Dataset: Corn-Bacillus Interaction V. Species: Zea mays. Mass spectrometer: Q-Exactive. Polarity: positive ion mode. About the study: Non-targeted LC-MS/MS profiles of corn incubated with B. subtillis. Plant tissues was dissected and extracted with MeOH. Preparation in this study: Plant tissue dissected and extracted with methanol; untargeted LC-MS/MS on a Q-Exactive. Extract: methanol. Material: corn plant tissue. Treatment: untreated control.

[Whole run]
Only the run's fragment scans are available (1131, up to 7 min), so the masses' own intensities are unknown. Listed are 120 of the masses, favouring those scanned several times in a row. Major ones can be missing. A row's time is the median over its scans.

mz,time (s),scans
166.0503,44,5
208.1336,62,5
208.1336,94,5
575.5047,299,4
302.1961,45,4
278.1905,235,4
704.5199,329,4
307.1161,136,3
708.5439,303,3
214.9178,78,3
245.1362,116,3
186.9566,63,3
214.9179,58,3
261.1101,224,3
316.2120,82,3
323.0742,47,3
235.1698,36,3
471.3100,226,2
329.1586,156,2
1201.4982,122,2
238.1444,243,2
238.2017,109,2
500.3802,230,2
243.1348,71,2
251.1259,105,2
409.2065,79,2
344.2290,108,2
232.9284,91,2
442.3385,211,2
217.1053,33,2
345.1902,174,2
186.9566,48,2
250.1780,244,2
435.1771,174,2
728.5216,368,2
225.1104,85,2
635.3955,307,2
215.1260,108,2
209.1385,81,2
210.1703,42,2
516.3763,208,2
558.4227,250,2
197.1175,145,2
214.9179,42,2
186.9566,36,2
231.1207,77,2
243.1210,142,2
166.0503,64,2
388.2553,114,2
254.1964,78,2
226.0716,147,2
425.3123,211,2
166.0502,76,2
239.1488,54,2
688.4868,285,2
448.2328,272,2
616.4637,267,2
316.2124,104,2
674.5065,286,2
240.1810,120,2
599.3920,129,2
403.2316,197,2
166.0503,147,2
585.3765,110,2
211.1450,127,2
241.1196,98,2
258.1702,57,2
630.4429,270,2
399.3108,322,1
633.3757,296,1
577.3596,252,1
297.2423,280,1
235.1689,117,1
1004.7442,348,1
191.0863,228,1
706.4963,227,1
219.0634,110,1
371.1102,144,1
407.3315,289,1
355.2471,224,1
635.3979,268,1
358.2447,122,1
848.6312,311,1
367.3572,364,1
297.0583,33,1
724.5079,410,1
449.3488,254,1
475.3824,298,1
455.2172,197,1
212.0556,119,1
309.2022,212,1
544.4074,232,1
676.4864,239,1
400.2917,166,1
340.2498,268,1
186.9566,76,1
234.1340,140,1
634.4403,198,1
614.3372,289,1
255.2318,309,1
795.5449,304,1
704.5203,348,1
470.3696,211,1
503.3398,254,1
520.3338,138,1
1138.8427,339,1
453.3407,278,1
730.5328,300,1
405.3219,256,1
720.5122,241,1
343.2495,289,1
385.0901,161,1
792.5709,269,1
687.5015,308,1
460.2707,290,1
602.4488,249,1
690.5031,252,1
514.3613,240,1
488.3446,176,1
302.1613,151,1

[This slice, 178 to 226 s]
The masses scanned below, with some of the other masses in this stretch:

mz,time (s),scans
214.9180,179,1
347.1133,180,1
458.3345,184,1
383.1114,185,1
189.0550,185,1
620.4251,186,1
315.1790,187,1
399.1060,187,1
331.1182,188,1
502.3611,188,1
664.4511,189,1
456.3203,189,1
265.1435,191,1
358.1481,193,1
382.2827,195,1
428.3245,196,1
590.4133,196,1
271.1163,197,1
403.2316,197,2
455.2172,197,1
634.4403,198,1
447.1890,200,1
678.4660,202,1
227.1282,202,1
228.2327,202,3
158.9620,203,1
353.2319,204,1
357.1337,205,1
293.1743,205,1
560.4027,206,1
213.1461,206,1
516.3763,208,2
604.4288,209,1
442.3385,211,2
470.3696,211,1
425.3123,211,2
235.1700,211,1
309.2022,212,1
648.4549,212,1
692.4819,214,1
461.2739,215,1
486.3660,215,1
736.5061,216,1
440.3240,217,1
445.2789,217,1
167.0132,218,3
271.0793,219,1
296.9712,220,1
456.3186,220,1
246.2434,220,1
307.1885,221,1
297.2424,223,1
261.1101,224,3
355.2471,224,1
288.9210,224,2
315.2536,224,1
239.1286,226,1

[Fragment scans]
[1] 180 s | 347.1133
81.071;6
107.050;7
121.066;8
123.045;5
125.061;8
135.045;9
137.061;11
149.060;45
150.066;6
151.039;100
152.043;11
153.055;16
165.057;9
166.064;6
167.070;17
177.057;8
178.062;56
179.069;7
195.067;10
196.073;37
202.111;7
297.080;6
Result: Low-mass fragments fit 123.045 C7H7O2+, 81.071 C6H9+.

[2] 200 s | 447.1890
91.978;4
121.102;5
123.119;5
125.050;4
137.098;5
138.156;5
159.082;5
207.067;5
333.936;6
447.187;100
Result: Ion formula C24H28N2NaO5+; adduct and structure open. Another ion of the same compound would help confirm this.

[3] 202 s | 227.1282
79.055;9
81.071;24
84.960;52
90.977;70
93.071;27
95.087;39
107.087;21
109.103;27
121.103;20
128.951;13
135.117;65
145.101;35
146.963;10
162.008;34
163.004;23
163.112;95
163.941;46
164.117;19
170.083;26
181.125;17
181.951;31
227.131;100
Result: Losses from the precursor: CH2O2 + H2O to 163.112, C5H8O4 to 95.087, C6H10O4 to 81.071. Low-mass fragments fit 135.117 C10H15+, 95.087 C7H11+, 93.071 C7H9+, 81.071 C6H9+, 79.055 C6H7+.

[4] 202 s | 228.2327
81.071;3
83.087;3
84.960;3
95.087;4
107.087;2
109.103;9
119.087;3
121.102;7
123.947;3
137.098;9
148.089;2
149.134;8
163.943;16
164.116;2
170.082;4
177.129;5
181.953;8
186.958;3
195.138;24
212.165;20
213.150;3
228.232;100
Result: Tentative composition C14H30NO+. A better scan would help confirm this.

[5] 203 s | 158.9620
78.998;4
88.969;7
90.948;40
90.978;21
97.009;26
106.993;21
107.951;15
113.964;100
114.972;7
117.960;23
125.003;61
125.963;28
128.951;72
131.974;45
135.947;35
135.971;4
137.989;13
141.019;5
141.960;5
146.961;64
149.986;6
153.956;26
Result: Reads as salt cluster ion. Confidence 0.80.

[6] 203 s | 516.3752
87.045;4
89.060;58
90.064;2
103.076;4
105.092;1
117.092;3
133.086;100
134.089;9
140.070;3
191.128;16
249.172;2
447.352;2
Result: Tentative composition C24H54NO10+. Confidence 0.75. Likely class: Organooxygen compounds.
Peak assignments:
  191.128: C9H19O4+
  133.086: C6H13O3+
  89.060: C4H9O2+
Ranked candidates for C24H50O10 [M+NH4]+:
  0.15 CC(CO)OCC(C)OCC(C)OCC(C)OCC(C)OCC(C)OCCOCCOCCO (in silico)
  0.85 other

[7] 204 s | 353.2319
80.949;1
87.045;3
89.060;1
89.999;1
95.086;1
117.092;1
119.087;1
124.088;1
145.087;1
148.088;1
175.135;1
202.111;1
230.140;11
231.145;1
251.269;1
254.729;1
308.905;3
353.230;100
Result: Tentative composition C20H33O5+. A better scan would help confirm this.

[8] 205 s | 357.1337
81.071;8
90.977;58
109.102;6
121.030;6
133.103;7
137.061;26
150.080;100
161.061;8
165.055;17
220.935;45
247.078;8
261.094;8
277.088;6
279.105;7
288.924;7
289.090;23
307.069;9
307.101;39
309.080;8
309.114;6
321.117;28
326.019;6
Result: Tentative composition C20H21O6+. Some main peaks are unassigned, so the spectrum may be mixed.

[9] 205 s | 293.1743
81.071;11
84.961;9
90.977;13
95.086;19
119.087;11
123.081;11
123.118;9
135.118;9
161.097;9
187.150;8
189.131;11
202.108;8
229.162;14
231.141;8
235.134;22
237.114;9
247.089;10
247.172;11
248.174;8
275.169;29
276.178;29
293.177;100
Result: Low-mass fragments fit 123.081 C8H11O+, 95.086 C7H11+, 81.071 C6H9+.

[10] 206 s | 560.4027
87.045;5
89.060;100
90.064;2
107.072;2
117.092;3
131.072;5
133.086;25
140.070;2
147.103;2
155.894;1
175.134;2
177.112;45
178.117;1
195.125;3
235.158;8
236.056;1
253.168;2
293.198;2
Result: C26H58NO11+; most likely C26H54O11 as [M+NH4]+. No structure assigned. Confidence 0.79. Likely class: Organooxygen compounds.
Peak assignments:
  177.112: C8H17O4+
  133.086: C6H13O3+
  89.060: C4H9O2+
  87.045: C4H7O2+
Ranked candidates for C26H54O11 [M+NH4]+:
  0.12 CC(CO)OCC(C)OCC(C)OCC(C)OCC(C)OCC(C)OCCOCCOCCOCCO (in silico)
  0.04 CC(O)COC(C)COC(C)COC(C)COC(C)COC(C)COCCOCCOCCOCCO (in silico)
  0.84 other

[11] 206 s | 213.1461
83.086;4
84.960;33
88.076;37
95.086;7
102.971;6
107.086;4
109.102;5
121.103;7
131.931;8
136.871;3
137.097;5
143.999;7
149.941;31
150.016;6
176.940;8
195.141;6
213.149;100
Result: Not annotated.

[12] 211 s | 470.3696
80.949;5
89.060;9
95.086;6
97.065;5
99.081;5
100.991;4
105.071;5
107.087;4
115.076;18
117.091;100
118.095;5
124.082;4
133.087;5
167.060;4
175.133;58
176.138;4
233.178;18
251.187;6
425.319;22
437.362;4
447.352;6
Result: C23H52NO8+; most likely C23H48O8 as [M+NH4]+. No structure assigned. A better scan would help confirm this. Confidence 0.74.
Peak assignments:
  233.178: C15H23NO+•
  175.133: C9H19O3+
  117.091: C6H13O2+
  115.076: C6H11O2+
  105.071: C8H9+
  99.081: C6H11O+
  97.065: C6H9O+
  95.086: C7H11+
  89.060: C4H9O2+
Ranked candidates for C23H48O8 [M+NH4]+:
  0.26 CCOCC(C)OCC(C)OCC(C)OCC(C)OCC(C)OCC(C)OCC(C)O
  0.07 CCOC(C)COC(C)COC(C)COC(C)COC(C)COC(C)COC(C)CO
  0.03 COCC(C)OCC(C)OCC(C)OCC(C)OCC(C)OCC(C)OCC(C)OC
  0.64 other

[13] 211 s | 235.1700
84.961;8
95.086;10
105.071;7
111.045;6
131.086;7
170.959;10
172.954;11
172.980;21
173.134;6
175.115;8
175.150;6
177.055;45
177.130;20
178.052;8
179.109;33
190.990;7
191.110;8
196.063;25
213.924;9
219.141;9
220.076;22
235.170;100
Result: C15H23O2+; most likely C15H22O2 as [M+H]+. No structure assigned.

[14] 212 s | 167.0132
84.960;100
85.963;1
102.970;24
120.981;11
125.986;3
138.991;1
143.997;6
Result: Reads as calcium adduct ion (CaC5H7N2O2+). Confidence 0.89.

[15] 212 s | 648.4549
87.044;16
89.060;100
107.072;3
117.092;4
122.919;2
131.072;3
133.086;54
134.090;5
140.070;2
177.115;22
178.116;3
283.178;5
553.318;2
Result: Tentative composition C30H66NO13+. Confidence 0.84. Likely class: Organooxygen compounds.
Peak assignments:
  177.115: C11H15NO+•
  133.086: C6H13O3+
  89.060: C4H9O2+
  87.044: C4H7O2+

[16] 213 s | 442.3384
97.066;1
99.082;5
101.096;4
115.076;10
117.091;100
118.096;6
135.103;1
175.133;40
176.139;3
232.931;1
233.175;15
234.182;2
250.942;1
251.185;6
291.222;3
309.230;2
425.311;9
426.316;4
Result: Likely PPG (7), CC(O)COC(C)COC(C)COC(C)COC(C)COC(C)COC(C)CO (C21H44O8, [M+NH4]+). Confidence 0.76. Likely class: Organooxygen compounds.
Peak assignments:
  425.311: C21H45O8+ (NH3 lost)
  251.185: C12H27O5+ (C9H21NO3 lost)
  233.175: C12H25O4+
  175.133: C9H19O3+
  117.091: C6H13O2+
  115.076: C6H11O2+
Ranked candidates for C21H44O8 [M+NH4]+:
  0.76 PPG (7), CC(O)COC(C)COC(C)COC(C)COC(C)COC(C)COC(C)CO
  0.04 CC(O)COCC(C)OCC(C)OCC(C)OCC(C)OCC(C)OCC(C)O
  0.20 other

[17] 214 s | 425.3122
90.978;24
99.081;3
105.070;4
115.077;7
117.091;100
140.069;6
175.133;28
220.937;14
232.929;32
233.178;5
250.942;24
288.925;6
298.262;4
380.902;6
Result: Comes out with scan 16, and the two masses fit one molecule, C21H44O8, as [M+NH4]+ there and [M+H]+ here. Likely PPG (7), CC(O)COC(C)COC(C)COC(C)COC(C)COC(C)COC(C)CO (C21H44O8, [M+H]+). Confidence 0.77. Likely class: Organooxygen compounds.
Peak assignments:
  175.133: C9H19O3+
  117.091: C6H13O2+
Ranked candidates for C21H44O8 [M+H]+:
  0.77 PPG (7), CC(O)COC(C)COC(C)COC(C)COC(C)COC(C)COC(C)CO
  0.04 CC(O)COCC(C)OCC(C)OCC(C)OCC(C)OCC(C)OCC(C)O
  0.19 other

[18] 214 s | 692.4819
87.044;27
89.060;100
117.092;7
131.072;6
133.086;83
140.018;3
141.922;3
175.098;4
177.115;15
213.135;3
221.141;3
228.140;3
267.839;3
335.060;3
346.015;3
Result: Tentative composition C32H70NO14+. Confidence 0.67. Likely class: Organooxygen compounds.
Peak assignments:
  177.115: C11H15NO+•
  133.086: C6H13O3+
  89.060: C4H9O2+
  87.044: C4H7O2+
Ranked candidates for C32H66O14 [M+NH4]+:
  0.10 CC(CO)OCC(C)OCC(C)OCC(C)OCC(C)OCC(C)OCCOCCOCCOCCOCCOCCOCCO (in silico)
  0.90 other

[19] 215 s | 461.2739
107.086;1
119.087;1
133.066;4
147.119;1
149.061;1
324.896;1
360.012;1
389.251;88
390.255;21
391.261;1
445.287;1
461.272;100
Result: C21H42NaO9+; most likely C21H42O9 as [M+Na]+. No structure assigned. Confidence 0.78.
Peak assignments:
  461.272: precursor
  389.251: C18H38NaO7+ (C3H4O2 lost)
Ranked candidates for C21H42O9 [M+Na]+:
  0.24 CC(O)COC(C)COC(C)COC(C)COC(C)COC(C)COCCC(=O)O
  0.11 CC(O)COC(C)COC(C)COC(C)COC(C)COC(C)COC(C)C(=O)O (in silico)
  0.65 other

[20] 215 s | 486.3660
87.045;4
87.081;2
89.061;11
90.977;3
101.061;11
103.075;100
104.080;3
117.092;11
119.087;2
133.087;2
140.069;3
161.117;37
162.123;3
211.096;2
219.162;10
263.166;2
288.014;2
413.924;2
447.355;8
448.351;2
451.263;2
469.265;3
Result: C23H52NO9+; most likely C23H48O9 as [M+NH4]+. No structure assigned. A better scan would help confirm this. Confidence 0.89.
Peak assignments:
  161.117: C8H17O3+
  103.075: C5H11O2+
  101.061: C5H9O2+
  89.061: C4H9O2+

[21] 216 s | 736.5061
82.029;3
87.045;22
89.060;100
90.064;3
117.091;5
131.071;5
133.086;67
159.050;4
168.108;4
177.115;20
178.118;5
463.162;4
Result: Tentative composition C34H74NO15+. Confidence 0.88. Likely class: Organooxygen compounds. A better scan would help confirm this.
Peak assignments:
  177.115: C11H15NO+•
  133.086: C6H13O3+
  117.091: C6H13O2+
  89.060: C4H9O2+
  87.045: C4H7O2+

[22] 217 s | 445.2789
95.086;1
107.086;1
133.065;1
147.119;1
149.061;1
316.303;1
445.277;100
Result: Ion formula C21H42NaO8+; adduct and structure open. Another ion of the same compound would help confirm this.

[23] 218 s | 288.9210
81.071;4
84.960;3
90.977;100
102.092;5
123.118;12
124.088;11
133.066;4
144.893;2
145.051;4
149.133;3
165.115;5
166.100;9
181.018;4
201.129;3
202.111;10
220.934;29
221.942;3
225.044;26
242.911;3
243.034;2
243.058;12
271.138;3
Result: Reads as inorganic or metal-containing ion. Confidence 0.80.

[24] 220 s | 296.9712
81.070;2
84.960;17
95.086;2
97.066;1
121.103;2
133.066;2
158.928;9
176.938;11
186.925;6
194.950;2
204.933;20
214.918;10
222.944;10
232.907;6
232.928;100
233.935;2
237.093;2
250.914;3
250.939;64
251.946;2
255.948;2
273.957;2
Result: Reads as inorganic or metal-containing ion. Confidence 0.80.

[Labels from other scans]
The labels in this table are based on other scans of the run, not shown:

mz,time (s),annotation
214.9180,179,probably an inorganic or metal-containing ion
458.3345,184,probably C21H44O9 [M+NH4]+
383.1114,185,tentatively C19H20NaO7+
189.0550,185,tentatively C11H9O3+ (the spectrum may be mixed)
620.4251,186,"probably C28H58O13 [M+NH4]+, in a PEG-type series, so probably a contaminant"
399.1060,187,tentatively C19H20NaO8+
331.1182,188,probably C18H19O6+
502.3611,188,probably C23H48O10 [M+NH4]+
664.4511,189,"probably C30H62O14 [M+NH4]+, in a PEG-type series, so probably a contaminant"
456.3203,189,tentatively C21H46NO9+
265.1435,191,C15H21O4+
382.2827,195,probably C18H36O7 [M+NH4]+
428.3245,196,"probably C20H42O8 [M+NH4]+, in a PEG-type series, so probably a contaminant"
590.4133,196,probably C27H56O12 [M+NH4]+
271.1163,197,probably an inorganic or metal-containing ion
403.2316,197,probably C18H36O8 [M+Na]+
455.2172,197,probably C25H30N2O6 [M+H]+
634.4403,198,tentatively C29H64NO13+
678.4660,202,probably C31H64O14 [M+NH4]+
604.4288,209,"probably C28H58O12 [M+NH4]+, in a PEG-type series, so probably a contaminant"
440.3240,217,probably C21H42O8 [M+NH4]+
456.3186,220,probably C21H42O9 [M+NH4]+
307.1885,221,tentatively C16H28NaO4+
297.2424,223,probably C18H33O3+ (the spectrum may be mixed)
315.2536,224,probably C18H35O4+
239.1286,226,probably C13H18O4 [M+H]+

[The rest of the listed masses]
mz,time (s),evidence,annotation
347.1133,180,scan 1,not assigned
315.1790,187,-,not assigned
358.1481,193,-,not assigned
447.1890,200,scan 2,probably C24H28N2NaO5+
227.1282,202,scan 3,not assigned
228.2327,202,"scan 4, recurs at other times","tentatively C14H30NO+ (perhaps background, or a peak's tail)"
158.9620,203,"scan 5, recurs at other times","probably a salt cluster ion (perhaps background, or a peak's tail)"
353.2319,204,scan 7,tentatively C20H33O5+
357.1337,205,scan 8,tentatively C20H21O6+ (the spectrum may be mixed)
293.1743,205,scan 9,not assigned
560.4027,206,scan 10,"probably C26H54O11 [M+NH4]+, in a PEG-type series, so probably a contaminant"
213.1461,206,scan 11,not assigned
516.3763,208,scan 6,"tentatively C24H54NO10+, in a PEG-type series, so probably a contaminant"
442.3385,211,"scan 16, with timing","probably [M+NH4]+ of the molecule that gives 425.3123 (likely PPG (7)), usually a lab contaminant"
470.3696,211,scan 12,probably C23H48O8 [M+NH4]+
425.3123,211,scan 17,"likely PPG (7), C21H44O8 [M+H]+, usually a lab contaminant"
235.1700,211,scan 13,probably C15H22O2 [M+H]+
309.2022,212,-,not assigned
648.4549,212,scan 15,"tentatively C30H66NO13+, in a PEG-type series, so probably a contaminant"
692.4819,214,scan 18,"tentatively C32H70NO14+, in a PEG-type series, so probably a contaminant"
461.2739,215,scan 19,probably C21H42O9 [M+Na]+
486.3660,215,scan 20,"probably C23H48O9 [M+NH4]+, in a PEG-type series, so probably a contaminant"
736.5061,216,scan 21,"tentatively C34H74NO15+, in a PEG-type series, so probably a contaminant"
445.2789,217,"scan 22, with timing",probably [M+Na]+ of the molecule that gives 440.3240 (C21H42O8)
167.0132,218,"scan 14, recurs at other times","probably a calcium adduct ion (perhaps background, or a peak's tail)"
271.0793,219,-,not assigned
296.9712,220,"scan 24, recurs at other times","probably an inorganic or metal-containing ion (perhaps background, or a peak's tail)"
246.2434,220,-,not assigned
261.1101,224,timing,probably [M+Na]+ of the molecule that gives 239.1286 (C13H18O4)
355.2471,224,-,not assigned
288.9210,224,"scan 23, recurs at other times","probably an inorganic or metal-containing ion (perhaps background, or a peak's tail)"

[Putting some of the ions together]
- At 211 s, 2 masses probably come from one molecule, likely PPG (7) (C21H44O8), usually a lab contaminant: 425.3123 [M+H]+ and 442.3385 [M+NH4]+.
- At 217 s, 2 masses probably come from one molecule, C21H42O8: 440.3240 [M+NH4]+ and 445.2789 [M+Na]+.
- At 226 s, 2 masses probably come from one molecule, C13H18O4: 239.1286 [M+H]+ and 261.1101 [M+Na]+.